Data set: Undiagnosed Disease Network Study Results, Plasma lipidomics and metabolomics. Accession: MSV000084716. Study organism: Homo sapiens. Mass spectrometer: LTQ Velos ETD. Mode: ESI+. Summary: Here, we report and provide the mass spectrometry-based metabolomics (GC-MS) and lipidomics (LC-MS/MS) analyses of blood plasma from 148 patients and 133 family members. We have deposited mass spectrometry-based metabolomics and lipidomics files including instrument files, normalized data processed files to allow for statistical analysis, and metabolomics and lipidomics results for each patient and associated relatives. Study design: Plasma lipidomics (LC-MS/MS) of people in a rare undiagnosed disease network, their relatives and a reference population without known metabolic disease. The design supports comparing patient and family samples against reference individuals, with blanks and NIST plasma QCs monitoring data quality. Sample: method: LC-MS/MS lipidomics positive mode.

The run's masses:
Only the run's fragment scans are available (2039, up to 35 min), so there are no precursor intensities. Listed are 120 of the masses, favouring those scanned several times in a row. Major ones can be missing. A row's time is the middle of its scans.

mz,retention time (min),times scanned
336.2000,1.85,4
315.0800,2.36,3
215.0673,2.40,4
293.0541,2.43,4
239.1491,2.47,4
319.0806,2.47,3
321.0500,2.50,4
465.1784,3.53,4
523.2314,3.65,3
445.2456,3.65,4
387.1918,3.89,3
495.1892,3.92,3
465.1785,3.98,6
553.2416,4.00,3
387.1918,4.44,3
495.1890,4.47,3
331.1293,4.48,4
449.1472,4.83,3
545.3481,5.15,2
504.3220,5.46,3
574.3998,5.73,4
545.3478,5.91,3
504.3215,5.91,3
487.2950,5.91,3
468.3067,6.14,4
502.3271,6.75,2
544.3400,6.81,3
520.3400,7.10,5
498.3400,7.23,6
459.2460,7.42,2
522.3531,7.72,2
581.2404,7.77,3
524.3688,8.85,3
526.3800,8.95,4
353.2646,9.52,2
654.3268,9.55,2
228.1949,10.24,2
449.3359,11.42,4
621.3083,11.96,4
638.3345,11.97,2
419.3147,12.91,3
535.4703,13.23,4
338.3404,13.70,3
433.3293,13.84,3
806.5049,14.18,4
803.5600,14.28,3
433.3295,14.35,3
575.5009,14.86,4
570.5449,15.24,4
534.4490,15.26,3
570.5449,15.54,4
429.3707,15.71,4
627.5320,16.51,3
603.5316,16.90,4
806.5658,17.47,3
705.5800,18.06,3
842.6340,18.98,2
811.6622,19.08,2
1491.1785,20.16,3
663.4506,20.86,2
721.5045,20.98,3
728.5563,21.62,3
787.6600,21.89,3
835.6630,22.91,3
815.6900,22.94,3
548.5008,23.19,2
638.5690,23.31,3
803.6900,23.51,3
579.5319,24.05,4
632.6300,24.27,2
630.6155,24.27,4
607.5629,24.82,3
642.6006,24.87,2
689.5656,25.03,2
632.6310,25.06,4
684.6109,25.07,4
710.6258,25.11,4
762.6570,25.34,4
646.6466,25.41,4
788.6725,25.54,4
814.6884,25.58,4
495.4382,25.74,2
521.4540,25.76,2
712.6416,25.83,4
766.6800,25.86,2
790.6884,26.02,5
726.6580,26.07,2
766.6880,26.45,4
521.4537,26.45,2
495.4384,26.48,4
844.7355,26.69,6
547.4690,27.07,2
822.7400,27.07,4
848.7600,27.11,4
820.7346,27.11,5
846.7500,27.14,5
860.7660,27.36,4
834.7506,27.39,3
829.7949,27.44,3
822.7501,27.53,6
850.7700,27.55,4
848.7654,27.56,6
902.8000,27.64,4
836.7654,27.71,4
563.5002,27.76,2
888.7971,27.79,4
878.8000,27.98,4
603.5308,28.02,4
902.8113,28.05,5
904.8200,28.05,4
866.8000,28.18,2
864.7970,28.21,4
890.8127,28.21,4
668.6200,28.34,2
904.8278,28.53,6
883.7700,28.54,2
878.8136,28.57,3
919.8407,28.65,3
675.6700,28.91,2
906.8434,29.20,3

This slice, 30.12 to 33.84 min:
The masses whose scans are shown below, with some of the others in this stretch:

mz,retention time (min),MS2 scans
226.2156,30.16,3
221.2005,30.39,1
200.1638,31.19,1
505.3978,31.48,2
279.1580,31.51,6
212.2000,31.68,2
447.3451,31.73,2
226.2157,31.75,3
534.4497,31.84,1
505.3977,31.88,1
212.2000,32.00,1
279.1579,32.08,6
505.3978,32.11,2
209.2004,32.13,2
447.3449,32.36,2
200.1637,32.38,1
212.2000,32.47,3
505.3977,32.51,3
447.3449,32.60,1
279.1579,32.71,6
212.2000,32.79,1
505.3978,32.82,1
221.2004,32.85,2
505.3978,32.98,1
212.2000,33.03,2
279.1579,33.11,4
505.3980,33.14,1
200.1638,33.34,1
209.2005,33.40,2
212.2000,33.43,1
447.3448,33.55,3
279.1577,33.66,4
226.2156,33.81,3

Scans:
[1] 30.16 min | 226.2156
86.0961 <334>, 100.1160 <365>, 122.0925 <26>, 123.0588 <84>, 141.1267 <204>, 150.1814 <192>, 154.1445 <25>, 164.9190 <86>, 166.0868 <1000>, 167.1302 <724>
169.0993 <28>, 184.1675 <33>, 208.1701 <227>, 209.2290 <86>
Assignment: Low-mass fragments fit 141.1267 C9H17O+, 86.0961 C5H12N+. Commonly read as 86.0961 (leucine or isoleucine immonium), though other structures fit.

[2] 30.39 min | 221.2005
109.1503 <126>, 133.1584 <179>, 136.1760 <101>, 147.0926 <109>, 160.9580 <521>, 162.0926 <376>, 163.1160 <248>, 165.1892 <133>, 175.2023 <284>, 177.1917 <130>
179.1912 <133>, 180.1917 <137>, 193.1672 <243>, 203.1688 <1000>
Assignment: Precursor loses C2H2O to 179.1912.

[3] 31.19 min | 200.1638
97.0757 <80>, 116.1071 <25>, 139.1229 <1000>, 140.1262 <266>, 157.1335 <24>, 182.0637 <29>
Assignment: Low-mass fragments fit 139.1229 C8H15N2+.

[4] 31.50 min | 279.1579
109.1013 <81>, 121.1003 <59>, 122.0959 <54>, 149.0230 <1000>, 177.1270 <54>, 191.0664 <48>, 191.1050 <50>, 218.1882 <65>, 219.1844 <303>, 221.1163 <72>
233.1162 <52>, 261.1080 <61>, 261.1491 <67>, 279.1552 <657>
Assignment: Tentatively Dibutyl phthalate, CCCCOC(=O)c1ccccc1C(=O)OCCCC or a related isomer (C16H22O4, [M+H]+). Estimated probability 0.58. Class: Benzene and substituted derivatives.
Structure candidates for C16H22O4 [M+H]+, most likely first:
- Dibutyl phthalate, CCCCOC(=O)c1ccccc1C(=O)OCCCC 0.28
- Diisobutyl phthalate, CC(C)COC(=O)c1ccccc1C(=O)OCC(C)C 0.04
- other 0.68
Fragment ions:
- 233.1162 = C14H17O3+ (C2H6O lost)
- 221.1163 = C13H17O3+ (C3H6O lost)
- 177.1270 = C12H17O+
- 149.0230 = C8H5O3+
- 121.1003 = C9H13+
- 109.1013 = C8H13+

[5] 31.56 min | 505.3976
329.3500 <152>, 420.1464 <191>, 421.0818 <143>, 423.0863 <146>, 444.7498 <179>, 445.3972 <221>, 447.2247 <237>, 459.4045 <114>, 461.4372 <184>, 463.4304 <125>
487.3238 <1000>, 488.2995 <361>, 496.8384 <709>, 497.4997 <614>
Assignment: Best ion formula, uncertain: C30H53N2O4+. A better scan would help confirm this. Some main peaks are unassigned, so the spectrum may be mixed.

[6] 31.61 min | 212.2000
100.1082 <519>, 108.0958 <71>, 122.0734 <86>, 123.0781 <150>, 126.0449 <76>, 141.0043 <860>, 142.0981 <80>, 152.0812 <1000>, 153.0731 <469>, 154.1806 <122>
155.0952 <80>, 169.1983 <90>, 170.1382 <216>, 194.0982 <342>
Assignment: Best ion formula, uncertain: C13H26NO+. A better scan would help confirm this. Some main peaks are unassigned, so the spectrum may be mixed.

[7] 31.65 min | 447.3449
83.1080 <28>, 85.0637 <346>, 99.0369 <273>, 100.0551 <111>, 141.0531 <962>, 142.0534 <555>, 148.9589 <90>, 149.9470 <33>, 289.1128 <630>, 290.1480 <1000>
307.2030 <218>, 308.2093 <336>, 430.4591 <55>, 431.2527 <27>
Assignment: Best ion formula, uncertain: C28H47O4+. A better scan would help confirm this. Some main peaks are unassigned, so the spectrum may be mixed.

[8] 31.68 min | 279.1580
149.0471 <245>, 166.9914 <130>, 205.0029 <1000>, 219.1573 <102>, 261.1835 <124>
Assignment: Ion formula C16H23O4+; adduct and structure open. A better scan would help confirm this. Some main peaks are unassigned, so the spectrum may be mixed.

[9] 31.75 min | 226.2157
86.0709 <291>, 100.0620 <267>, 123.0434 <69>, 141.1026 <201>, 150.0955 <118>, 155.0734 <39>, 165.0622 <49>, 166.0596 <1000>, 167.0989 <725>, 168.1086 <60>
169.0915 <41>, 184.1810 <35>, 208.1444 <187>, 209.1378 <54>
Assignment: Unassigned.

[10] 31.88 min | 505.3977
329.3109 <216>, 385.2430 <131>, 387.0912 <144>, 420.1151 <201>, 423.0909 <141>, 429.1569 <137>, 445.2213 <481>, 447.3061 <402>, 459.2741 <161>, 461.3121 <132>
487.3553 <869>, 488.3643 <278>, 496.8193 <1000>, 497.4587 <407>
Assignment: Best ion formula, uncertain: C30H53N2O4+. A better scan would help confirm this. Some main peaks are unassigned, so the spectrum may be mixed.

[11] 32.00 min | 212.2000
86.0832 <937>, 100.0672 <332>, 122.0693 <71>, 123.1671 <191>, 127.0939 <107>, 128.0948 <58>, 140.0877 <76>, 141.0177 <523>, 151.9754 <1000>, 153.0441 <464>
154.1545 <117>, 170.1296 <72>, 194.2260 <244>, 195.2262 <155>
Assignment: Best ion formula, uncertain: C13H26NO+. Some main peaks are unassigned, so the spectrum may be mixed.

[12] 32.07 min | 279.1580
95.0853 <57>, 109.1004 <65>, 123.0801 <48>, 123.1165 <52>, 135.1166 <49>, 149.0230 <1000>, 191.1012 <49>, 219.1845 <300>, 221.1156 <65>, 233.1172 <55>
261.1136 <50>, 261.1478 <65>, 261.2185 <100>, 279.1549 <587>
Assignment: Ion C16H23O4+, likely [M+H]+ of C16H22O4; structure open. Estimated probability 0.87. Class: Benzene and substituted derivatives.
Structure candidates for C16H22O4 [M+H]+, most likely first:
- Dibutyl phthalate, CCCCOC(=O)c1ccccc1C(=O)OCCCC 0.13
- Octyl hydrogen phthalate, CCCCCCCCOC(=O)c1ccccc1C(=O)O 0.04
- Diisobutyl phthalate, CC(C)COC(=O)c1ccccc1C(=O)OCC(C)C 0.03
- other 0.80
Fragment ions:
- 261.1478 = C16H21O3+ (H2O lost)
- 233.1172 = C14H17O3+ (C2H6O lost)
- 149.0230 = C8H5O3+
- 135.1166 = C10H15+
- 123.1165 = C9H15+
- 123.0801 = C8H11O+
- 109.1004 = C8H13+
- 95.0853 = C7H11+

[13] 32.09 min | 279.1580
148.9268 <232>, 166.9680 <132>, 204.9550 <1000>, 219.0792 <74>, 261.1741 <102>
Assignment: Ion formula C16H23O4+; adduct and structure open. A better scan would help confirm this. Some main peaks are unassigned, so the spectrum may be mixed.

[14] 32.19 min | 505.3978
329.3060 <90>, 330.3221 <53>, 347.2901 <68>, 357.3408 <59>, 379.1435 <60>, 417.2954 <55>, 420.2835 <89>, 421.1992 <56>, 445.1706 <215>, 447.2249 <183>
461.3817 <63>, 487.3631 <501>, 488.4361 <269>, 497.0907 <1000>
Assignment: Best ion formula, uncertain: C30H53N2O4+. A better scan would help confirm this. Some main peaks are unassigned, so the spectrum may be mixed.

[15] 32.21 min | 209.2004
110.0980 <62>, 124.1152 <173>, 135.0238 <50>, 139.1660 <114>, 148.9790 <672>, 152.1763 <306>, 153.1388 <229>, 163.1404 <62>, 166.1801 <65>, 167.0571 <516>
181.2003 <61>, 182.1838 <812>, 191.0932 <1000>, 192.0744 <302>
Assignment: Precursor loses C4H8 to 153.1388. Low-mass fragments fit 153.1388 C9H17N2+.

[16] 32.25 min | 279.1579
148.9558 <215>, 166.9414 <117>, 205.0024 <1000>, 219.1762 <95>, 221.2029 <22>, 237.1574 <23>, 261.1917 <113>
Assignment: Ion formula C16H23O4+; adduct and structure open. A better scan would help confirm this. Some main peaks are unassigned, so the spectrum may be mixed.

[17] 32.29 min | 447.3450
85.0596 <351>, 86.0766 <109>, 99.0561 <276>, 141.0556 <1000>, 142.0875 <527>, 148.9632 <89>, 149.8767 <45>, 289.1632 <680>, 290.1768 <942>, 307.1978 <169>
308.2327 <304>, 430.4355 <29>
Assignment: Best ion formula, uncertain: C28H47O4+. A better scan would help confirm this. Some main peaks are unassigned, so the spectrum may be mixed.

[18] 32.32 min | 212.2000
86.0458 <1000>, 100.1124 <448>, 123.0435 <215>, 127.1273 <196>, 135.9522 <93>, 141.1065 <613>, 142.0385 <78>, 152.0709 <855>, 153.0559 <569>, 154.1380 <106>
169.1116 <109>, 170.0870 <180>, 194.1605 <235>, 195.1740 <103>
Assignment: Best ion formula, uncertain: C13H26NO+. Some main peaks are unassigned, so the spectrum may be mixed.

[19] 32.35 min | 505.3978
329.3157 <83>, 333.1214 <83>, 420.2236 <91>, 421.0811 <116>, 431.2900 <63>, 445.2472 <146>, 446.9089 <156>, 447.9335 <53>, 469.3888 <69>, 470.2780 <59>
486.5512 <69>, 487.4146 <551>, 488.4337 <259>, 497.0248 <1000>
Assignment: Best ion formula, uncertain: C30H53N2O4+. A better scan would help confirm this. Some main peaks are unassigned, so the spectrum may be mixed.

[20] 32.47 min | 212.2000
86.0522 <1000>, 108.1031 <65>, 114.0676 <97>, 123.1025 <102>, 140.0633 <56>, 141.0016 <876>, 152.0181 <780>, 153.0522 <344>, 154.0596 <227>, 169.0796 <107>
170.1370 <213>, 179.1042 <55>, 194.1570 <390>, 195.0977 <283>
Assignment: Best ion formula, uncertain: C13H26NO+. Some main peaks are unassigned, so the spectrum may be mixed.

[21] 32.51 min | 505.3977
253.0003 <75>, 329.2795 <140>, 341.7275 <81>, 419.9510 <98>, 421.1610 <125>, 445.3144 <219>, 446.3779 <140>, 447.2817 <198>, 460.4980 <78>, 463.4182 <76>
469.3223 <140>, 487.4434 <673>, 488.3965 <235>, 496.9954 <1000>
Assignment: Best ion formula, uncertain: C30H53N2O4+. A better scan would help confirm this. Some main peaks are unassigned, so the spectrum may be mixed.

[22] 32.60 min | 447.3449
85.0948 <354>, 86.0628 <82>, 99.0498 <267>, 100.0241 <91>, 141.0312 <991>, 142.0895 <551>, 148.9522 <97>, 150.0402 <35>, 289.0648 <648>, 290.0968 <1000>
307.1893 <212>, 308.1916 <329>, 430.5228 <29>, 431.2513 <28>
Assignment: Best ion formula, uncertain: C28H47O4+. A better scan would help confirm this. Some main peaks are unassigned, so the spectrum may be mixed.

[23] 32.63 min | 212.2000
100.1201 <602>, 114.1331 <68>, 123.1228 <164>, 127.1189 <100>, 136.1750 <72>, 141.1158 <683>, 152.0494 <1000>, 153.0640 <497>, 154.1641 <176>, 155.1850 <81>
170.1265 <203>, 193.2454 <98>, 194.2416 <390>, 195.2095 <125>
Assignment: Best ion formula, uncertain: C13H26NO+. A better scan would help confirm this. Some main peaks are unassigned, so the spectrum may be mixed.

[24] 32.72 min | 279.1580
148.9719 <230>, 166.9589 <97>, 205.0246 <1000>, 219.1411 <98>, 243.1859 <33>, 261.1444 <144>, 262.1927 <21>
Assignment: Ion formula C16H23O4+; adduct and structure open. A better scan would help confirm this. Some main peaks are unassigned, so the spectrum may be mixed.

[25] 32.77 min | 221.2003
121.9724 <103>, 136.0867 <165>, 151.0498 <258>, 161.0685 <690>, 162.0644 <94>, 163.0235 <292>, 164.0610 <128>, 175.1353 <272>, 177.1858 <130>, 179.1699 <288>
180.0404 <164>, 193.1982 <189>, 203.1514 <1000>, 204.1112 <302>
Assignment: Not annotated.

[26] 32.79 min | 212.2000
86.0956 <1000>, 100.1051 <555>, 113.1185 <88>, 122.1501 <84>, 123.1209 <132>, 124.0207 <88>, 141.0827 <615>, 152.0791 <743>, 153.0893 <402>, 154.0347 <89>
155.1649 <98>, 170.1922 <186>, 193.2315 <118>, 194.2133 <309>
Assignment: Best ion formula, uncertain: C13H26NO+. Some main peaks are unassigned, so the spectrum may be mixed.

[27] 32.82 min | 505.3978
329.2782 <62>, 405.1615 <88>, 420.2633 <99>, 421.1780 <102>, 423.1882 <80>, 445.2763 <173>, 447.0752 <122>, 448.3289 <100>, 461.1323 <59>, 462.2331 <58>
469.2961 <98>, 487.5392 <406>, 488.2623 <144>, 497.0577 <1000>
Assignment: Best ion formula, uncertain: C30H53N2O4+. A better scan would help confirm this. Some main peaks are unassigned, so the spectrum may be mixed.

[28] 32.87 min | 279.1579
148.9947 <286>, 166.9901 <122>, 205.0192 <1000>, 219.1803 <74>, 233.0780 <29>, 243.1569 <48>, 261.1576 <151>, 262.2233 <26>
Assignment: Ion formula C16H23O4+; adduct and structure open. A better scan would help confirm this. Some main peaks are unassigned, so the spectrum may be mixed.

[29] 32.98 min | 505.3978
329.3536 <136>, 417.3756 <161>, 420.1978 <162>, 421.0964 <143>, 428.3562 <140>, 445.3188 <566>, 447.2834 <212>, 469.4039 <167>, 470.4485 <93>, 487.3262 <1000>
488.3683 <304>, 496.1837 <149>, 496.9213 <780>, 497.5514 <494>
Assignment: Best ion formula, uncertain: C30H53N2O4+.

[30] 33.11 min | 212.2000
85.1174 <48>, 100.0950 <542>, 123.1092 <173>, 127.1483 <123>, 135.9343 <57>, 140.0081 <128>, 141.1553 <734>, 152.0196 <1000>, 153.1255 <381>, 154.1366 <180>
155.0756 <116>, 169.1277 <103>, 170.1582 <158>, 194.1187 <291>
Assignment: Best ion formula, uncertain: C13H26NO+. Some main peaks are unassigned, so the spectrum may be mixed.

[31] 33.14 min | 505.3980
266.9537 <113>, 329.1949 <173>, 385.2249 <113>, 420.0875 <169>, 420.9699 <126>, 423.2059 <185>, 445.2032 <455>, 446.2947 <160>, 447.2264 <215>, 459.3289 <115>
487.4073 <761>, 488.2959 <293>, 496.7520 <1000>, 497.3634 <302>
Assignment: Best ion formula, uncertain: C30H53N2O4+. A better scan would help confirm this. Some main peaks are unassigned, so the spectrum may be mixed.

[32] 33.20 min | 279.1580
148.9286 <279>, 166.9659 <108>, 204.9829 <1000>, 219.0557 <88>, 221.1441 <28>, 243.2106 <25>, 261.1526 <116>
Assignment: Ion formula C16H23O4+; adduct and structure open. A better scan would help confirm this. Some main peaks are unassigned, so the spectrum may be mixed.

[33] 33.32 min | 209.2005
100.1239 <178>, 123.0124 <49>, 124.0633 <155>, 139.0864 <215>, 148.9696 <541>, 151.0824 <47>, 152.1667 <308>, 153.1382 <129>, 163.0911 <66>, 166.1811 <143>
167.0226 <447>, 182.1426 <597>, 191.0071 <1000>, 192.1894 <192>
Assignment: Precursor loses C4H8 to 153.1382. Low-mass fragments fit 153.1382 C9H17N2+.

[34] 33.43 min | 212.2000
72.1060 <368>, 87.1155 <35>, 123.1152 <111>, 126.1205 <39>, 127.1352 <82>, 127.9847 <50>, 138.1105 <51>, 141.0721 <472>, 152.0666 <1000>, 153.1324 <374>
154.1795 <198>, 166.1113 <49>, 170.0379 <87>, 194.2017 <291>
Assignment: Best ion formula, uncertain: C13H26NO+. Some main peaks are unassigned, so the spectrum may be mixed.

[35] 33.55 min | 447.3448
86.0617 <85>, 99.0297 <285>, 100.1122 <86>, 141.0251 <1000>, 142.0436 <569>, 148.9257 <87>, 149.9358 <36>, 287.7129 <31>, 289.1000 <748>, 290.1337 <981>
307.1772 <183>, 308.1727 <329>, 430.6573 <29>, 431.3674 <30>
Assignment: Best ion formula, uncertain: C28H47O4+. A better scan would help confirm this. Some main peaks are unassigned, so the spectrum may be mixed.

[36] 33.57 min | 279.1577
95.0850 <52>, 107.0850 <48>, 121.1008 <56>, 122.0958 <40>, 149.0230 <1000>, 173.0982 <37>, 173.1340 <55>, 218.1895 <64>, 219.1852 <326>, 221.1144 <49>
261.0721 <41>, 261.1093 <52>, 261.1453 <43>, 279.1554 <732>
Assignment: Ion C16H23O4+, likely [M+H]+ of C16H22O4; structure open. Estimated probability 0.86. Class: Benzene and substituted derivatives.
Structure candidates for C16H22O4 [M+H]+, most likely first:
- Dibutyl phthalate, CCCCOC(=O)c1ccccc1C(=O)OCCCC 0.13
- Octyl hydrogen phthalate, CCCCCCCCOC(=O)c1ccccc1C(=O)O 0.04
- Diisobutyl phthalate, CC(C)COC(=O)c1ccccc1C(=O)OCC(C)C 0.04
- other 0.79
Fragment ions:
- 279.1554 = C16H23O4+ (precursor)
- 149.0230 = C8H5O3+
- 121.1008 = C9H13+
- 107.0850 = C8H11+
- 95.0850 = C7H11+

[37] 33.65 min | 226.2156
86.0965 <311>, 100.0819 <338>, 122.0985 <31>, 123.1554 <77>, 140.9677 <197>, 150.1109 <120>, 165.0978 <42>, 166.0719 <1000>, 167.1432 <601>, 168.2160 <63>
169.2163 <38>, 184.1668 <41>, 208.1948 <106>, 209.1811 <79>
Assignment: Best ion formula, uncertain: C14H28NO+. Some main peaks are unassigned, so the spectrum may be mixed.

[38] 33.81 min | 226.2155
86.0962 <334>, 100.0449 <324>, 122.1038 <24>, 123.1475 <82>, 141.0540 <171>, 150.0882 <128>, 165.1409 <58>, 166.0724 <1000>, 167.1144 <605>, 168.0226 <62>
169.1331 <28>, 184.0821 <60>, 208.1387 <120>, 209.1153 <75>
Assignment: Low-mass fragments fit 86.0962 C5H12N+. Commonly read as 86.0962 (leucine or isoleucine immonium), though other structures fit.

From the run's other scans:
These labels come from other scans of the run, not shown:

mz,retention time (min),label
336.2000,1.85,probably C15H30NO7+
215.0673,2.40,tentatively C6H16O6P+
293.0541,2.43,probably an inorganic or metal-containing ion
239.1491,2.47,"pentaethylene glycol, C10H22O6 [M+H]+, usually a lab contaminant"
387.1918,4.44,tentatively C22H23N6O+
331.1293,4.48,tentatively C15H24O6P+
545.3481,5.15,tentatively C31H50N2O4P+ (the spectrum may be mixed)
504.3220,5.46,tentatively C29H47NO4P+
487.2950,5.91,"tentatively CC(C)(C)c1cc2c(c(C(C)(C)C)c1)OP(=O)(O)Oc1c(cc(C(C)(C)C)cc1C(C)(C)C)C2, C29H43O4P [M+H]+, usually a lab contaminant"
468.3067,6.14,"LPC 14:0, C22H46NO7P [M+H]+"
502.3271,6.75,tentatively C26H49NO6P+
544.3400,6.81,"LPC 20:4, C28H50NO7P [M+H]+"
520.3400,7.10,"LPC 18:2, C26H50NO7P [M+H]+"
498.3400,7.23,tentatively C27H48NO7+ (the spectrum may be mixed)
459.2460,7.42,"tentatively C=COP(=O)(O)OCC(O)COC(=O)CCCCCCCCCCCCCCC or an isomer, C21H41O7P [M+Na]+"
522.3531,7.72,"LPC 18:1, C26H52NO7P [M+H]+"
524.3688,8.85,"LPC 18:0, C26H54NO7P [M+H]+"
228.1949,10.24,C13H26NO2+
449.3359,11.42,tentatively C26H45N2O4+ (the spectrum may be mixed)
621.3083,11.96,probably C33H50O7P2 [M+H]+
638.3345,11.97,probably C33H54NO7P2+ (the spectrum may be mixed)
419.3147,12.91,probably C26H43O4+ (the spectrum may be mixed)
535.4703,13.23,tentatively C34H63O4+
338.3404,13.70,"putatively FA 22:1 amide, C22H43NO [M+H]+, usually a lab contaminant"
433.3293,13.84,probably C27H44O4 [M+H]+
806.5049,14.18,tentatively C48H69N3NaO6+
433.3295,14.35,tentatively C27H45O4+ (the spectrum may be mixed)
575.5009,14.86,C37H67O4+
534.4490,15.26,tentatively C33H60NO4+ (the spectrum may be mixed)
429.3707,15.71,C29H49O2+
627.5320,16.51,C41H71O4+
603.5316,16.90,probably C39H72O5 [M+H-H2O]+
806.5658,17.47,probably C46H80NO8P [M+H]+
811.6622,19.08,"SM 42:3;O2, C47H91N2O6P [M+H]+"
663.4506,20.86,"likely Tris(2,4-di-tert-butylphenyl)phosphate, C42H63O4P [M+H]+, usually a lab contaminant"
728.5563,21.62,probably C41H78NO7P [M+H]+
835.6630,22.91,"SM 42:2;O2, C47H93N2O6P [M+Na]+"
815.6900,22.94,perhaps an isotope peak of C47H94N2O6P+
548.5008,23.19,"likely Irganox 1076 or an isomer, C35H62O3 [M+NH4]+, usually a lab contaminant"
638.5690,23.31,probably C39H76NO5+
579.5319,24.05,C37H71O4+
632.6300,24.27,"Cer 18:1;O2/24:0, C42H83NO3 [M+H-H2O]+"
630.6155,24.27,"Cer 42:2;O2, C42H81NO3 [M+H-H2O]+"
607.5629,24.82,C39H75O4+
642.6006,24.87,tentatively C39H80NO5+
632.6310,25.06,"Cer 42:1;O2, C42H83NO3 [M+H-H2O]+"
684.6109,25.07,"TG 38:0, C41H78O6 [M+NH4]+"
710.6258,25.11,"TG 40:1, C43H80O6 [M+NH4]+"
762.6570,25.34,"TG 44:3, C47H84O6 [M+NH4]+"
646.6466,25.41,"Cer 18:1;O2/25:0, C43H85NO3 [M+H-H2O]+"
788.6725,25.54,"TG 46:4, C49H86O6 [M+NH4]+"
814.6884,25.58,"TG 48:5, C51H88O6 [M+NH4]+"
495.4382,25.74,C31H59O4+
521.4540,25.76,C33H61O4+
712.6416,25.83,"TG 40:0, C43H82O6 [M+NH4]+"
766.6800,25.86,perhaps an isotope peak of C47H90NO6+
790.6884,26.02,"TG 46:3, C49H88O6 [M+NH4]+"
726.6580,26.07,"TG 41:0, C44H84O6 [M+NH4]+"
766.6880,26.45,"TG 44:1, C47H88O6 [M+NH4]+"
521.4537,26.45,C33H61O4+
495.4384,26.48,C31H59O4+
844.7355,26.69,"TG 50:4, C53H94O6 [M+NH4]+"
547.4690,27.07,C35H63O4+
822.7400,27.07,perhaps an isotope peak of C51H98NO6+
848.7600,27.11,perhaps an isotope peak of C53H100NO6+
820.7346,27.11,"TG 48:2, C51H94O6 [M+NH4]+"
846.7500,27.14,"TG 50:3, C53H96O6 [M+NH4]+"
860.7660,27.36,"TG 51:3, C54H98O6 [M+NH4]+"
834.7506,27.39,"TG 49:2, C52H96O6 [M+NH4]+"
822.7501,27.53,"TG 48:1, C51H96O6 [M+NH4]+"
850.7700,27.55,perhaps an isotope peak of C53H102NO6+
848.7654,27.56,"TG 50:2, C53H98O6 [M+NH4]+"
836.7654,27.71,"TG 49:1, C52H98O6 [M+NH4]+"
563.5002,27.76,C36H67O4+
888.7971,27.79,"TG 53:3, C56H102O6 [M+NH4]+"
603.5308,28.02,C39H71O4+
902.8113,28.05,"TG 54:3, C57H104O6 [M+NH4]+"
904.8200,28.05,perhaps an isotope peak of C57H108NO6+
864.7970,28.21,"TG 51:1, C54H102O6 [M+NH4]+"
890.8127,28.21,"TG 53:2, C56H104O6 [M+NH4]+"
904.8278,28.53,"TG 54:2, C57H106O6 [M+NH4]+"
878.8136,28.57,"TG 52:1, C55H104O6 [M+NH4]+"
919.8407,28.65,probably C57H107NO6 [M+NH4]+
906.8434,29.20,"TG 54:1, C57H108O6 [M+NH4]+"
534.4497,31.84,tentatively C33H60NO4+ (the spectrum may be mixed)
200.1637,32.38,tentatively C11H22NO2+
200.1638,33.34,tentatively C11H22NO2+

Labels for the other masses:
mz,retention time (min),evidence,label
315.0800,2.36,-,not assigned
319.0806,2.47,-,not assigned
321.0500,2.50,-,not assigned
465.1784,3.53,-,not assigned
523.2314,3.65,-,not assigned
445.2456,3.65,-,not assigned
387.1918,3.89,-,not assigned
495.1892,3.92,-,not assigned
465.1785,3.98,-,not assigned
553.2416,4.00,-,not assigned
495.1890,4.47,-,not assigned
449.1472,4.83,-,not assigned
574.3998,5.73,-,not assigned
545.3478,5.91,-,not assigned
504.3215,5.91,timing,"probably [M+NH4]+ of the molecule that gives 487.2950 (C29H43O4P), usually a lab contaminant"
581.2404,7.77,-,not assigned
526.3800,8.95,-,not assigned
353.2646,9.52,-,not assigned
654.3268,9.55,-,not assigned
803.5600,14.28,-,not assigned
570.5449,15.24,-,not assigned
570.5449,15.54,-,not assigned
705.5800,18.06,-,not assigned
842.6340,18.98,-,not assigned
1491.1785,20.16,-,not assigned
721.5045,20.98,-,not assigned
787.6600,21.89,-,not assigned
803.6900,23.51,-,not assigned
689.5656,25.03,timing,probably [M+Na]+ of the molecule that gives 684.6109 (TG 38:0)
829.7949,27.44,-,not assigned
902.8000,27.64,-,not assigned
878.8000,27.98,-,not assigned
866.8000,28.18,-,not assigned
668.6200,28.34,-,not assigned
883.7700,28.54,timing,probably [M+Na]+ of the molecule that gives 878.8136 (TG 52:1)
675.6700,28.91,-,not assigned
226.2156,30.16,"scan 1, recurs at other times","not assigned (perhaps background, or a peak's tail)"
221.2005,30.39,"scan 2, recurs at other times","not assigned (perhaps background, or a peak's tail)"
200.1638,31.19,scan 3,not assigned
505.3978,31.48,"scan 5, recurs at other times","tentatively C30H53N2O4+ (the spectrum may be mixed) (perhaps background, or a peak's tail)"
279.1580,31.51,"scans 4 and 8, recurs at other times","tentatively Dibutyl phthalate or an isomer, C16H22O4 [M+H]+, usually a lab contaminant (perhaps background, or a peak's tail)"
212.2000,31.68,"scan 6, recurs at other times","tentatively C13H26NO+ (the spectrum may be mixed) (perhaps background, or a peak's tail)"
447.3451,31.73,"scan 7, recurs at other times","tentatively C28H47O4+ (the spectrum may be mixed) (perhaps background, or a peak's tail)"
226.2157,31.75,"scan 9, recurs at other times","not assigned (perhaps background, or a peak's tail)"
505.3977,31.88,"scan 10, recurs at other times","tentatively C30H53N2O4+ (the spectrum may be mixed) (perhaps background, or a peak's tail)"
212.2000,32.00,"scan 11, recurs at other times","tentatively C13H26NO+ (the spectrum may be mixed) (perhaps background, or a peak's tail)"
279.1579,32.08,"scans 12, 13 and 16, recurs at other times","probably C16H22O4 [M+H]+ (perhaps background, or a peak's tail)"
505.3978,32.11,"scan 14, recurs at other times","tentatively C30H53N2O4+ (the spectrum may be mixed) (perhaps background, or a peak's tail)"
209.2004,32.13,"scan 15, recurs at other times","not assigned (perhaps background, or a peak's tail)"
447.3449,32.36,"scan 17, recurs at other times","tentatively C28H47O4+ (the spectrum may be mixed) (perhaps background, or a peak's tail)"
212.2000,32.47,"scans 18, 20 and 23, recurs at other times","tentatively C13H26NO+ (the spectrum may be mixed) (perhaps background, or a peak's tail)"
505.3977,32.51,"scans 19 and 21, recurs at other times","tentatively C30H53N2O4+ (the spectrum may be mixed) (perhaps background, or a peak's tail)"
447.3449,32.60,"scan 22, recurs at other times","tentatively C28H47O4+ (the spectrum may be mixed) (perhaps background, or a peak's tail)"
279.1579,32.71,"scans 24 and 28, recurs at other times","probably C16H23O4+ (the spectrum may be mixed) (perhaps background, or a peak's tail)"
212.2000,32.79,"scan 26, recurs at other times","tentatively C13H26NO+ (the spectrum may be mixed) (perhaps background, or a peak's tail)"
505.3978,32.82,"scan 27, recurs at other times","tentatively C30H53N2O4+ (the spectrum may be mixed) (perhaps background, or a peak's tail)"
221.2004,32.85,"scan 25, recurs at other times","not assigned (perhaps background, or a peak's tail)"
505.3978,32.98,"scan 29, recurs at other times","tentatively C30H53N2O4+ (perhaps background, or a peak's tail)"
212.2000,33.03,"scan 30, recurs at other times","tentatively C13H26NO+ (the spectrum may be mixed) (perhaps background, or a peak's tail)"
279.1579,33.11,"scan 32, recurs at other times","probably C16H23O4+ (the spectrum may be mixed) (perhaps background, or a peak's tail)"
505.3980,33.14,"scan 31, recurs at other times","tentatively C30H53N2O4+ (the spectrum may be mixed) (perhaps background, or a peak's tail)"
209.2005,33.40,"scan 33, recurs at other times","not assigned (perhaps background, or a peak's tail)"
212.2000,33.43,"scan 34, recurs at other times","tentatively C13H26NO+ (the spectrum may be mixed) (perhaps background, or a peak's tail)"
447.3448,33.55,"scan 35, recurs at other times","tentatively C28H47O4+ (the spectrum may be mixed) (perhaps background, or a peak's tail)"
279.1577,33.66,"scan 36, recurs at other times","probably C16H22O4 [M+H]+ (perhaps background, or a peak's tail)"
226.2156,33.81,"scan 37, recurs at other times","tentatively C14H28NO+ (the spectrum may be mixed) (perhaps background, or a peak's tail)"

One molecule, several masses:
- At 5.91 min, 2 masses probably come from one molecule, tentatively CC(C)(C)c1cc2c(c(C(C)(C)C)c1)OP(=O)(O)Oc1c(cc(C(C)(C)C)cc1C(C)(C)C)C2 (C29H43O4P), usually a lab contaminant: 487.2950 [M+H]+ and 504.3215 [M+NH4]+.
- At 25.07 min, 2 masses probably come from one molecule, TG 38:0 (C41H78O6): 684.6109 [M+NH4]+ and 689.5656 [M+Na]+.
- At 28.57 min, 2 masses probably come from one molecule, TG 52:1 (C55H104O6): 878.8136 [M+NH4]+ and 883.7700 [M+Na]+.